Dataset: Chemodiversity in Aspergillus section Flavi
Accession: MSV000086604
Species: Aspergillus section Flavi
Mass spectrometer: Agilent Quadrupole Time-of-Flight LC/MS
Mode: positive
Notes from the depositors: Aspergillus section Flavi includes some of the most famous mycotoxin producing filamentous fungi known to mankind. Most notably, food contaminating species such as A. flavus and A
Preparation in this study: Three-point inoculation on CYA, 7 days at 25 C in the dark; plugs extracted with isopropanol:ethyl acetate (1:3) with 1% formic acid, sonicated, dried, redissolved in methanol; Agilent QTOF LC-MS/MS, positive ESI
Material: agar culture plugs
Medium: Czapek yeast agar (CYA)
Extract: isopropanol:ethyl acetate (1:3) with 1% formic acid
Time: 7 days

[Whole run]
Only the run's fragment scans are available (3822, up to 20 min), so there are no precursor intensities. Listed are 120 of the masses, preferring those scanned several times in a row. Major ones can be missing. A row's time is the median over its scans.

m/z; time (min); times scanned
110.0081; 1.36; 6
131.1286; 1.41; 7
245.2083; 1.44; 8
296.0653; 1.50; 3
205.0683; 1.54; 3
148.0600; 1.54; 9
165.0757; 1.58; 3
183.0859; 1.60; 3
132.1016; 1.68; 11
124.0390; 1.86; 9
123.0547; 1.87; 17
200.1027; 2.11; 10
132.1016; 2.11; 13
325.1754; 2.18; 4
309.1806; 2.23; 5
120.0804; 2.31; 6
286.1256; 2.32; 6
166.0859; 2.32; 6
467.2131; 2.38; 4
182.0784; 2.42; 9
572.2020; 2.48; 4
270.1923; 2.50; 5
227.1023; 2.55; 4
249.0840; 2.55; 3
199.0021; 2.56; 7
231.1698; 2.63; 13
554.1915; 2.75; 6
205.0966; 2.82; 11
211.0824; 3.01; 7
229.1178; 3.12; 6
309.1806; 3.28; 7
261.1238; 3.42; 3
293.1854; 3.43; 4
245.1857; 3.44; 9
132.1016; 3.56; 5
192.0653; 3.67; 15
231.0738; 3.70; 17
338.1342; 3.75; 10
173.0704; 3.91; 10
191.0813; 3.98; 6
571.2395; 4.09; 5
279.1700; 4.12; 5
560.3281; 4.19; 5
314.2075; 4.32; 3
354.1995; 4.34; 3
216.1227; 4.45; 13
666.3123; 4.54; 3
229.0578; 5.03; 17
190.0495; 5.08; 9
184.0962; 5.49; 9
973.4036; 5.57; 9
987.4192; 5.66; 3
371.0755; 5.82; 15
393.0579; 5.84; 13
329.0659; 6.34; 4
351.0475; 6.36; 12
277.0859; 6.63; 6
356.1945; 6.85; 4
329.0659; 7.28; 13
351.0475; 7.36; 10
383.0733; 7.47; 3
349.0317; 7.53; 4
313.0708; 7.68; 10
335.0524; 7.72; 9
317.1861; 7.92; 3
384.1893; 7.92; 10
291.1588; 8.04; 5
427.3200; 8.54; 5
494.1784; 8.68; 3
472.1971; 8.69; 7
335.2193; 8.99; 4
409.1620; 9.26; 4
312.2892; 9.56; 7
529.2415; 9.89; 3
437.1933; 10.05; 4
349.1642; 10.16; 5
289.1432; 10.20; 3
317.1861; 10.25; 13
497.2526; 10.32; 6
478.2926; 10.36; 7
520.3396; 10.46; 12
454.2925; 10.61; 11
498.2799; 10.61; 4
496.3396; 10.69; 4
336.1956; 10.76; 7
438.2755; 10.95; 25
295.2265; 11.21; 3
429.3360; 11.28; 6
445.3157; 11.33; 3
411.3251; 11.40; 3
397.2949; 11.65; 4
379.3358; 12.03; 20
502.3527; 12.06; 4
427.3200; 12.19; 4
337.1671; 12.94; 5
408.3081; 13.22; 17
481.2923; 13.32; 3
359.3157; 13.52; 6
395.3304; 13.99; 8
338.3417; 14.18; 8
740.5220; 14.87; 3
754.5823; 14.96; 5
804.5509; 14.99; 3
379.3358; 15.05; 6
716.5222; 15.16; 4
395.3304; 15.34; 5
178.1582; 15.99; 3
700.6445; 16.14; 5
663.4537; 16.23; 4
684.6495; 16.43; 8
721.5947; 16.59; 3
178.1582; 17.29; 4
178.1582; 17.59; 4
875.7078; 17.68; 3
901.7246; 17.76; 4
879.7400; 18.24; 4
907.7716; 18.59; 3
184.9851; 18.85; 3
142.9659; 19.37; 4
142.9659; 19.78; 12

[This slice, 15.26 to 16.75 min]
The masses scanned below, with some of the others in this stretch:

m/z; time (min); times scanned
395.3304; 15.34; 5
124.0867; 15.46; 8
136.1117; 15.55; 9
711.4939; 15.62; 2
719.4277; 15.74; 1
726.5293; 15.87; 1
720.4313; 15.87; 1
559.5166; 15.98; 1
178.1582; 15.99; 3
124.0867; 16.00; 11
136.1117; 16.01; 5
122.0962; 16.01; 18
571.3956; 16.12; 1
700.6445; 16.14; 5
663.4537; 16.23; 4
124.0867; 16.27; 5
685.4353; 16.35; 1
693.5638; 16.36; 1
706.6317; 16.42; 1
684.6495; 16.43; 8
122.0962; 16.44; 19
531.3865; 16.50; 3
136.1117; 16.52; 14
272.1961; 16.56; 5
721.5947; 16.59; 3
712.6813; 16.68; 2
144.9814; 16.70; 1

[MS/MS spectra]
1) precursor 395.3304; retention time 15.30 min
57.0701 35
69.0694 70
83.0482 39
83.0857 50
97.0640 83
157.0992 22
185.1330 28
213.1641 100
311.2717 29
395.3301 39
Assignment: Likely formula C28H42O ([M+H]+, ion C28H43O+). Confidence 0.71.
Ranked candidates for C28H42O [M+H]+:
CC(C)C(C)C=CC(C)C1CCC2C3C=CC4=CC(=O)CCC4(C)C3CCC12C, p=0.32
CC(C)C(C)C=CC(C)C1CCC2C1CCC1C3(C)CCC(=O)C=C3C=CC21C, p=0.10
something else, p=0.58
Peak formulas, by exact mass:
m/z 57.0701 C4H9+
m/z 69.0694 C5H9+
m/z 83.0482 C5H7O+
m/z 83.0857 C6H11+
m/z 97.0640 C6H9O+
m/z 185.1330 C14H17+
m/z 213.1641 C16H21+
m/z 311.2717 C23H35+ (C5H8O lost)
m/z 395.3301 C28H43O+ precursor

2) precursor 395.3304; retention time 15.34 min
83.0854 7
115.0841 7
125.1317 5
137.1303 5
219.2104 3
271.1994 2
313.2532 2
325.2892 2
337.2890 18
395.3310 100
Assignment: Tentative composition C28H43O+. Confidence 0.75.
Ranked candidates for C28H42O [M+H]+:
C=CCOC1CCC2CC(c3ccc4c(c3)CCC(CCCCC)C4)CCC2C1, p=0.10
C=CCOC1CCC2CC(C3CCc4cc(CCCCC)ccc4C3)CCC2C1, p=0.07
something else, p=0.83
Peak formulas, by exact mass:
m/z 83.0854 C6H11+
m/z 125.1317 C9H17+
m/z 219.2104 C16H27+
m/z 313.2532 C22H33O+ (C6H10 lost)
m/z 325.2892 C24H37+ (C4H6O lost)
m/z 337.2890 C25H37+ (C3H6O lost)
m/z 395.3310 C28H43O+ precursor

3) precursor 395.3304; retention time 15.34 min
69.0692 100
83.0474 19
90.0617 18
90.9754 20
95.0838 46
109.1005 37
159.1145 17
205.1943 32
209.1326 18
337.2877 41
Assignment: Tentative composition C28H43O+. Confidence 0.82.
Peak formulas, by exact mass:
m/z 69.0692 C5H9+
m/z 109.1005 C8H13+
m/z 205.1943 C15H25+
m/z 209.1326 C16H17+
m/z 337.2877 C25H37+ (C3H6O lost)

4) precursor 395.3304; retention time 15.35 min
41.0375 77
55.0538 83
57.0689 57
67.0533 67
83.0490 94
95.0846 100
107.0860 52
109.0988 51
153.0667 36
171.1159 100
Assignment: Tentative composition C28H43O+. Confidence 0.62.
Ranked candidates:
CC(C)C(C)C=CC(C)C1CCC2C3=CC=C4CC(O)C=CC4(C)C3CCC21C as [M+H]+, p=0.08
Stylisterol C, CC(C)C(C)C=CC(C)C1CCC2C3C(O)C(O)C4=CC(O)CCC4(C)C3CCC12C as [M+H-2H2O]+, p=0.04
something else, p=0.88
Peak formulas, by exact mass:
m/z 55.0538 C4H7+
m/z 57.0689 C4H9+
m/z 67.0533 C5H7+
m/z 83.0490 C5H7O+
m/z 95.0846 C7H11+
m/z 107.0860 C8H11+
m/z 171.1159 C13H15+

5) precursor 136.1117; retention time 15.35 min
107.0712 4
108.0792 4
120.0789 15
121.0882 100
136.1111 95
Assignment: The ion is C9H14N+. This scan alone may not settle the call. Confidence 0.98.
Peak formulas, by exact mass:
m/z 121.0882 C8H11N+•
m/z 136.1111 C9H14N+ precursor

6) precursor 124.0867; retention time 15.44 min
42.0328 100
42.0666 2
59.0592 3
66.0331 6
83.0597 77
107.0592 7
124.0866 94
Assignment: The ion is C6H10N3+. This scan alone may not settle the call. Confidence 0.96.
Peak formulas, by exact mass:
m/z 42.0328 C2H4N+ (C4H6N2 lost)
m/z 66.0331 C4H4N+ (C2H6N2 lost)
m/z 83.0597 C4H7N2+ (C2H3N lost)
m/z 107.0592 C6H7N2+ (NH3 lost)
m/z 124.0866 C6H10N3+ precursor

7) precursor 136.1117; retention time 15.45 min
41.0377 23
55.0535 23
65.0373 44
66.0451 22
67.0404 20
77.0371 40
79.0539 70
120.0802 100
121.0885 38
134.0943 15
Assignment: The ion is C9H14N+. This scan alone may not settle the call. Confidence 0.98.
Peak formulas, by exact mass:
m/z 41.0377 C3H5+ (C6H9N lost)
m/z 55.0535 C4H7+ (C5H7N lost)
m/z 79.0539 C6H7+ (C3H7N lost)
m/z 120.0802 C8H10N+ (CH4 lost)
m/z 121.0885 C8H11N+•

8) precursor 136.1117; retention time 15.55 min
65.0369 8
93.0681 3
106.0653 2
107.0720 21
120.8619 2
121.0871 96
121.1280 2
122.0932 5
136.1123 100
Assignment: The ion is C9H14N+. This scan alone may not settle the call.

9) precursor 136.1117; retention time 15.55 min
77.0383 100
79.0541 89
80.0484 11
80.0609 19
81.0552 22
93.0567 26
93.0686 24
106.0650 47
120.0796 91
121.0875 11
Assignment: The ion is C9H14N+. This scan alone may not settle the call. Confidence 0.98.
Peak formulas, by exact mass:
m/z 77.0383 C6H5+ (C3H9N lost)
m/z 79.0541 C6H7+ (C3H7N lost)
m/z 80.0484 C5H6N+ (C4H8 lost)
m/z 93.0567 C6H7N+•
m/z 106.0650 C7H8N+ (C2H6 lost)
m/z 120.0796 C8H10N+ (CH4 lost)
m/z 121.0875 C8H11N+•

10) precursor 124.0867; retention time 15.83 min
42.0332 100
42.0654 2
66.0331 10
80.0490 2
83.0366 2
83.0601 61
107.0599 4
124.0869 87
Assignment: The ion is C6H10N3+. Confidence 1.00.
Peak formulas, by exact mass:
m/z 42.0332 C2H4N+ (C4H6N2 lost)
m/z 66.0331 C4H4N+ (C2H6N2 lost)
m/z 83.0601 C4H7N2+ (C2H3N lost)
m/z 107.0599 C6H7N2+ (NH3 lost)
m/z 124.0869 C6H10N3+ precursor

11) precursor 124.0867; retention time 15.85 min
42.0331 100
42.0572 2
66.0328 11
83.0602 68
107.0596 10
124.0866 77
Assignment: The ion is C6H10N3+. Confidence 0.98.
Peak formulas, by exact mass:
m/z 42.0331 C2H4N+ (C4H6N2 lost)
m/z 66.0328 C4H4N+ (C2H6N2 lost)
m/z 83.0602 C4H7N2+ (C2H3N lost)
m/z 107.0596 C6H7N2+ (NH3 lost)
m/z 124.0866 C6H10N3+ precursor

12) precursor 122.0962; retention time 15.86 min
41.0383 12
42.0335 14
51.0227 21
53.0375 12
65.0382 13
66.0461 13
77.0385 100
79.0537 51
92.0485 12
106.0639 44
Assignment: Likely formula C8H11N ([M+H]+, ion C8H12N+). Confidence 0.99.
Ranked candidates for C8H11N [M+H]+:
2,4,6-Trimethylpyridine, Cc1cc(C)nc(C)c1, p=0.28
2,3,6-trimethylpyridine, Cc1ccc(C)c(C)n1, p=0.06
2,3,5-Trimethylpyridine, Cc1cnc(C)c(C)c1, p=0.04
something else, p=0.62
Peak formulas, by exact mass:
m/z 41.0383 C3H5+ (C5H7N lost)
m/z 42.0335 C2H4N+ (C6H8 lost)
m/z 51.0227 C4H3+ (C4H9N lost)
m/z 65.0382 C5H5+ (C3H7N lost)
m/z 77.0385 C6H5+ (C2H7N lost)
m/z 79.0537 C6H7+ (C2H5N lost)
m/z 92.0485 C6H6N+ (C2H6 lost)

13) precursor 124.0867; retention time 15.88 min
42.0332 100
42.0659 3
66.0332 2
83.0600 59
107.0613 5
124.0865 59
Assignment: The ion is C6H10N3+. Confidence 0.98.
Peak formulas, by exact mass:
m/z 42.0332 C2H4N+ (C4H6N2 lost)
m/z 83.0600 C4H7N2+ (C2H3N lost)
m/z 124.0865 C6H10N3+ precursor

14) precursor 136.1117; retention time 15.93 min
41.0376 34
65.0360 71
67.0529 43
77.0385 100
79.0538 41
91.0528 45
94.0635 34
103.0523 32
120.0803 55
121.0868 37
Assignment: The ion is C9H14N+. This scan alone may not settle the call.

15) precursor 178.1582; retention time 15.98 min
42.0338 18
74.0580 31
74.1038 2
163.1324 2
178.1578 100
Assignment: The ion is C12H20N+. This scan alone may not settle the call.

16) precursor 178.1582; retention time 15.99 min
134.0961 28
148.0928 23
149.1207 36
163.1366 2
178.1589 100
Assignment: Tentative composition C12H20N+.

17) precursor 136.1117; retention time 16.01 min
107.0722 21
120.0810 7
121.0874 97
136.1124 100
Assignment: The ion is C9H14N+. This scan alone may not settle the call.

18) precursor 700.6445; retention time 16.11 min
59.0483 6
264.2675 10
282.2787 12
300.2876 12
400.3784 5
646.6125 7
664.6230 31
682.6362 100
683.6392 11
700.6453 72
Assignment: Tentatively the lipid Cer 42:0;O5 (C42H85NO6, [M+H]+). Confidence 0.59.
Peak formulas, by exact mass:
m/z 59.0483 C3H7O+
m/z 264.2675 C18H34N+
m/z 282.2787 C18H36NO+
m/z 300.2876 C18H38NO2+
m/z 400.3784 C24H50NO3+
m/z 646.6125 C42H80NO3+ (3 H2O lost)
m/z 664.6230 C42H82NO4+ (2 H2O lost)
m/z 682.6362 C42H84NO5+ (H2O lost)
m/z 700.6453 C42H86NO6+ precursor

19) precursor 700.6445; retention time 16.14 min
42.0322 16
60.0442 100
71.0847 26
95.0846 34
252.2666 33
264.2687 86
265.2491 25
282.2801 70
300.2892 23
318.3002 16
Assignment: Tentatively the lipid Cer 42:0;O5 (C42H85NO6, [M+H]+). Confidence 0.76.
Peak formulas, by exact mass:
m/z 60.0442 C2H6NO+
m/z 71.0847 C5H11+
m/z 95.0846 C7H11+
m/z 264.2687 C18H34N+
m/z 282.2801 C18H36NO+
m/z 300.2892 C18H38NO2+
m/z 318.3002 C18H40NO3+

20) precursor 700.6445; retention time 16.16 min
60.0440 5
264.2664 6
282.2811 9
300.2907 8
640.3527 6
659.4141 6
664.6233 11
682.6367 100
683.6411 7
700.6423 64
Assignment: Tentatively the lipid Cer 42:0;O5 (C42H85NO6, [M+H]+). Confidence 0.56.
Peak formulas, by exact mass:
m/z 60.0440 C2H6NO+
m/z 300.2907 C18H38NO2+
m/z 664.6233 C42H82NO4+ (2 H2O lost)
m/z 682.6367 C42H84NO5+ (H2O lost)
m/z 700.6423 C42H86NO6+ precursor

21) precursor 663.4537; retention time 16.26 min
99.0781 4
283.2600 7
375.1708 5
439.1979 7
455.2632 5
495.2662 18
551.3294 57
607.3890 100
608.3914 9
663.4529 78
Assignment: Likely Tris(2,4-di-tert-butylphenyl)phosphate, CC(C)(C)c1ccc(OP(=O)(Oc2ccc(C(C)(C)C)cc2C(C)(C)C)Oc2ccc(C(C)(C)C)cc2C(C)(C)C)c(C(C)(C)C)c1 (C42H63O4P, [M+H]+). Confidence 0.82. Class: Organic phosphoric acids and derivatives. This scan alone may not settle the call.
Ranked candidates for C42H63O4P [M+H]+:
Tris(2,4-di-tert-butylphenyl)phosphate, CC(C)(C)c1ccc(OP(=O)(Oc2ccc(C(C)(C)C)cc2C(C)(C)C)Oc2ccc(C(C)(C)C)cc2C(C)(C)C)c(C(C)(C)C)c1, p=0.82
something else, p=0.18
Peak formulas, by exact mass:
m/z 375.1708 C21H28O4P+
m/z 495.2662 C30H40O4P+
m/z 551.3294 C34H48O4P+
m/z 607.3890 C38H56O4P+ (C4H8 lost)
m/z 663.4529 C42H64O4P+ precursor

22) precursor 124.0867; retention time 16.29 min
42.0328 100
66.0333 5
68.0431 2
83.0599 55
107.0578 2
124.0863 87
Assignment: The ion is C6H10N3+. This scan alone may not settle the call. Confidence 0.98.
Peak formulas, by exact mass:
m/z 42.0328 C2H4N+ (C4H6N2 lost)
m/z 66.0333 C4H4N+ (C2H6N2 lost)
m/z 83.0599 C4H7N2+ (C2H3N lost)
m/z 124.0863 C6H10N3+ precursor

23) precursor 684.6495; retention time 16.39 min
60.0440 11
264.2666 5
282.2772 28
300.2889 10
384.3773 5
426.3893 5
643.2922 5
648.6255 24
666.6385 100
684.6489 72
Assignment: Tentatively the lipid Cer 42:0;O4 (C42H85NO5, [M+H]+). Confidence 0.55.
Peak formulas, by exact mass:
m/z 60.0440 C2H6NO+
m/z 282.2772 C18H36NO+
m/z 300.2889 C18H38NO2+
m/z 648.6255 C42H82NO3+ (2 H2O lost)
m/z 666.6385 C42H84NO4+ (H2O lost)
m/z 684.6489 C42H86NO5+ precursor

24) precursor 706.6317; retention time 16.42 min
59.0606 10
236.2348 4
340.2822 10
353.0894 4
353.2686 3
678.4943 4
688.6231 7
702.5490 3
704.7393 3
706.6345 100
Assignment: Elutes with scan 23, and together they fit one molecule, C42H85NO5, as [M+H]+ there and [M+Na]+ here. That would make the ion C42H85NNaO5+.

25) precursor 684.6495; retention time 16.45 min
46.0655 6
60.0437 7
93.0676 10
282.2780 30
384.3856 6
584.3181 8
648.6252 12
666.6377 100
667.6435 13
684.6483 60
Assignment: Tentatively the lipid Cer 42:0;O4 (C42H85NO5, [M+H]+). Confidence 0.54.
Peak formulas, by exact mass:
m/z 46.0655 C2H8N+
m/z 60.0437 C2H6NO+
m/z 282.2780 C18H36NO+
m/z 648.6252 C42H82NO3+ (2 H2O lost)
m/z 666.6377 C42H84NO4+ (H2O lost)
m/z 684.6483 C42H86NO5+ precursor

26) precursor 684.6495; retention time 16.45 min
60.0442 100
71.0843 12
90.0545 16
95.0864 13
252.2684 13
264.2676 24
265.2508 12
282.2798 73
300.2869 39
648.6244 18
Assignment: Likely formula C42H85NO5 ([M+H]+, ion C42H86NO5+). Confidence 0.94.
Peak formulas, by exact mass:
m/z 60.0442 C2H6NO+
m/z 90.0545 C3H8NO2+
m/z 252.2684 C17H34N+
m/z 264.2676 C18H34N+
m/z 265.2508 C18H33O+
m/z 282.2798 C18H36NO+
m/z 648.6244 C42H82NO3+ (2 H2O lost)

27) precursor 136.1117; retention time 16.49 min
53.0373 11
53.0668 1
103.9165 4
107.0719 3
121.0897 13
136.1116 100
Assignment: Tentative composition C9H14N+.

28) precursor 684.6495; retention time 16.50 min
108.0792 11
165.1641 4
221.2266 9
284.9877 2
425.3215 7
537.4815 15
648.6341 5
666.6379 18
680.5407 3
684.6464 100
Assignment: Likely formula C42H85NO5 ([M+H]+, ion C42H86NO5+).

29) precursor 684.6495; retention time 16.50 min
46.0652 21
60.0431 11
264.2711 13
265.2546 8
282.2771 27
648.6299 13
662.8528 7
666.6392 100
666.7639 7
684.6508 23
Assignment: Likely formula C42H85NO5 ([M+H]+, ion C42H86NO5+). Confidence 0.74. Class: Sphingolipids. This scan alone may not settle the call.
Peak formulas, by exact mass:
m/z 46.0652 C2H8N+
m/z 282.2771 C18H36NO+
m/z 648.6299 C42H82NO3+ (2 H2O lost)
m/z 666.6392 C42H84NO4+ (H2O lost)
m/z 684.6508 C42H86NO5+ precursor

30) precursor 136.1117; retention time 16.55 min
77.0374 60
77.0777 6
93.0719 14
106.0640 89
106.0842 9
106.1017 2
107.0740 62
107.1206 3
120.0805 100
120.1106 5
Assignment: The ion is C9H14N+. This scan alone may not settle the call. Confidence 0.98.
Peak formulas, by exact mass:
m/z 106.0640 C7H8N+ (C2H6 lost)
m/z 120.0805 C8H10N+ (CH4 lost)

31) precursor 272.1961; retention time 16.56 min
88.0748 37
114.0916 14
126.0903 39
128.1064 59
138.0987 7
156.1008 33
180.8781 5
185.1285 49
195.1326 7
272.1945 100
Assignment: Ranked ion formulas (unconfirmed): C13H26N3O3+, score 0.79. The first would be C13H25N3O3 as [M+H]+. If C13H26N3O3+: fragment formulas: 185.1285 C9H17N2O2+, 156.1008 C8H14NO2+, 128.1064 C7H14NO+, 126.0903 C7H12NO+, 114.0916 C6H12NO+, 88.0748 C4H10NO+. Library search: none.

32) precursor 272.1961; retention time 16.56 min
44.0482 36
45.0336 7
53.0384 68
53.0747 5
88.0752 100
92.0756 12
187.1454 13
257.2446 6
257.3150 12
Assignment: Small ions: 88.0752 C4H10NO+, 53.0384 C4H5+, 45.0336 C2H5O+. Formula: undetermined. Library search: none.

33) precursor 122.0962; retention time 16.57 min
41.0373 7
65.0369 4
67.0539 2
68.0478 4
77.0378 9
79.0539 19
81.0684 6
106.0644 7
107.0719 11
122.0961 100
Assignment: The ion is C8H12N+. Confidence 0.98. Class: Pyridines and derivatives. This scan alone may not settle the call.
Peak formulas, by exact mass:
m/z 67.0539 C5H7+ (C3H5N lost)
m/z 77.0378 C6H5+ (C2H7N lost)
m/z 79.0539 C6H7+ (C2H5N lost)
m/z 106.0644 C7H8N+ (CH4 lost)
m/z 107.0719 C7H9N+•
m/z 122.0961 C8H12N+ precursor

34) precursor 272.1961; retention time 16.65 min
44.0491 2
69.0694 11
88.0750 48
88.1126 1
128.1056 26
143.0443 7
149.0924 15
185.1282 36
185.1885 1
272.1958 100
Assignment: Tentative composition C13H26N3O3+. This scan alone may not settle the call. Confidence 0.67.
Peak formulas, by exact mass:
m/z 44.0491 C2H6N+
m/z 69.0694 C5H9+
m/z 88.0750 C4H10NO+
m/z 143.0443 C5H7N2O3+
m/z 149.0924 C5H13N2O3+
m/z 185.1282 C9H17N2O2+ (C4H9NO lost)
m/z 272.1958 C13H26N3O3+ precursor

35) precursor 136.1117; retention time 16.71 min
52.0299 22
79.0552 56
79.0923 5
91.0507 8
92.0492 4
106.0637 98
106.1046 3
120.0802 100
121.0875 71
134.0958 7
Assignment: The ion is C9H14N+. This scan alone may not settle the call. Confidence 0.98.
Peak formulas, by exact mass:
m/z 92.0492 C6H6N+ (C3H8 lost)
m/z 120.0802 C8H10N+ (CH4 lost)
m/z 121.0875 C8H11N+•

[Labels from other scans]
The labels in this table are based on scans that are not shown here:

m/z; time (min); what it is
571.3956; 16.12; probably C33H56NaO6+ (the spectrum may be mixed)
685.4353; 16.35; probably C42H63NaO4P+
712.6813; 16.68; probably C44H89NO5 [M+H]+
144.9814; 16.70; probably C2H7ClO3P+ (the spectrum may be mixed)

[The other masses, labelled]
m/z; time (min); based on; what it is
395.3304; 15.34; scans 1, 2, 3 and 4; probably C28H42O [M+H]+
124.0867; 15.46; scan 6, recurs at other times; probably C6H10N3+ (perhaps background, or a peak's tail)
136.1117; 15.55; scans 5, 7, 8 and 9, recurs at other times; probably C9H14N+ (perhaps background, or a peak's tail)
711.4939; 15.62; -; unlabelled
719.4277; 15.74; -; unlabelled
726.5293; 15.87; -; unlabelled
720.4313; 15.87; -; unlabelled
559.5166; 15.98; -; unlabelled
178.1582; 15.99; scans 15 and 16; probably C12H20N+
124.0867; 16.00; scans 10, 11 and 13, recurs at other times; C6H10N3+ (perhaps background, or a peak's tail)
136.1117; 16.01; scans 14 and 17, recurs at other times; probably C9H14N+ (perhaps background, or a peak's tail)
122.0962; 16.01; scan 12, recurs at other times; probably C8H11N [M+H]+ (perhaps background, or a peak's tail)
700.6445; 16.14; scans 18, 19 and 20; tentatively Cer 42:0;O5, C42H85NO6 [M+H]+
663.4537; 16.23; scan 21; likely Tris(2,4-di-tert-butylphenyl)phosphate, C42H63O4P [M+H]+, usually a lab contaminant
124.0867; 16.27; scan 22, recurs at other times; probably C6H10N3+ (perhaps background, or a peak's tail)
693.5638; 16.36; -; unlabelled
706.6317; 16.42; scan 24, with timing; probably [M+Na]+ of the molecule that gives 684.6495 (tentatively Cer 42:0;O4)
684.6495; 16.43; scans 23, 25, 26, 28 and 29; tentatively Cer 42:0;O4, C42H85NO5 [M+H]+
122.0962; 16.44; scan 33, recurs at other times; probably C8H12N+ (perhaps background, or a peak's tail)
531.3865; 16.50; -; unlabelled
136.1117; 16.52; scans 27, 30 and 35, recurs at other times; tentatively C9H14N+ (perhaps background, or a peak's tail)
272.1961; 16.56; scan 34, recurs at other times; tentatively C13H26N3O3+ (perhaps background, or a peak's tail)
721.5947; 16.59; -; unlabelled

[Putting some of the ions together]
- At 16.43 min, 2 masses probably come from one molecule, tentatively Cer 42:0;O4 (C42H85NO5): 684.6495 [M+H]+ and 706.6317 [M+Na]+.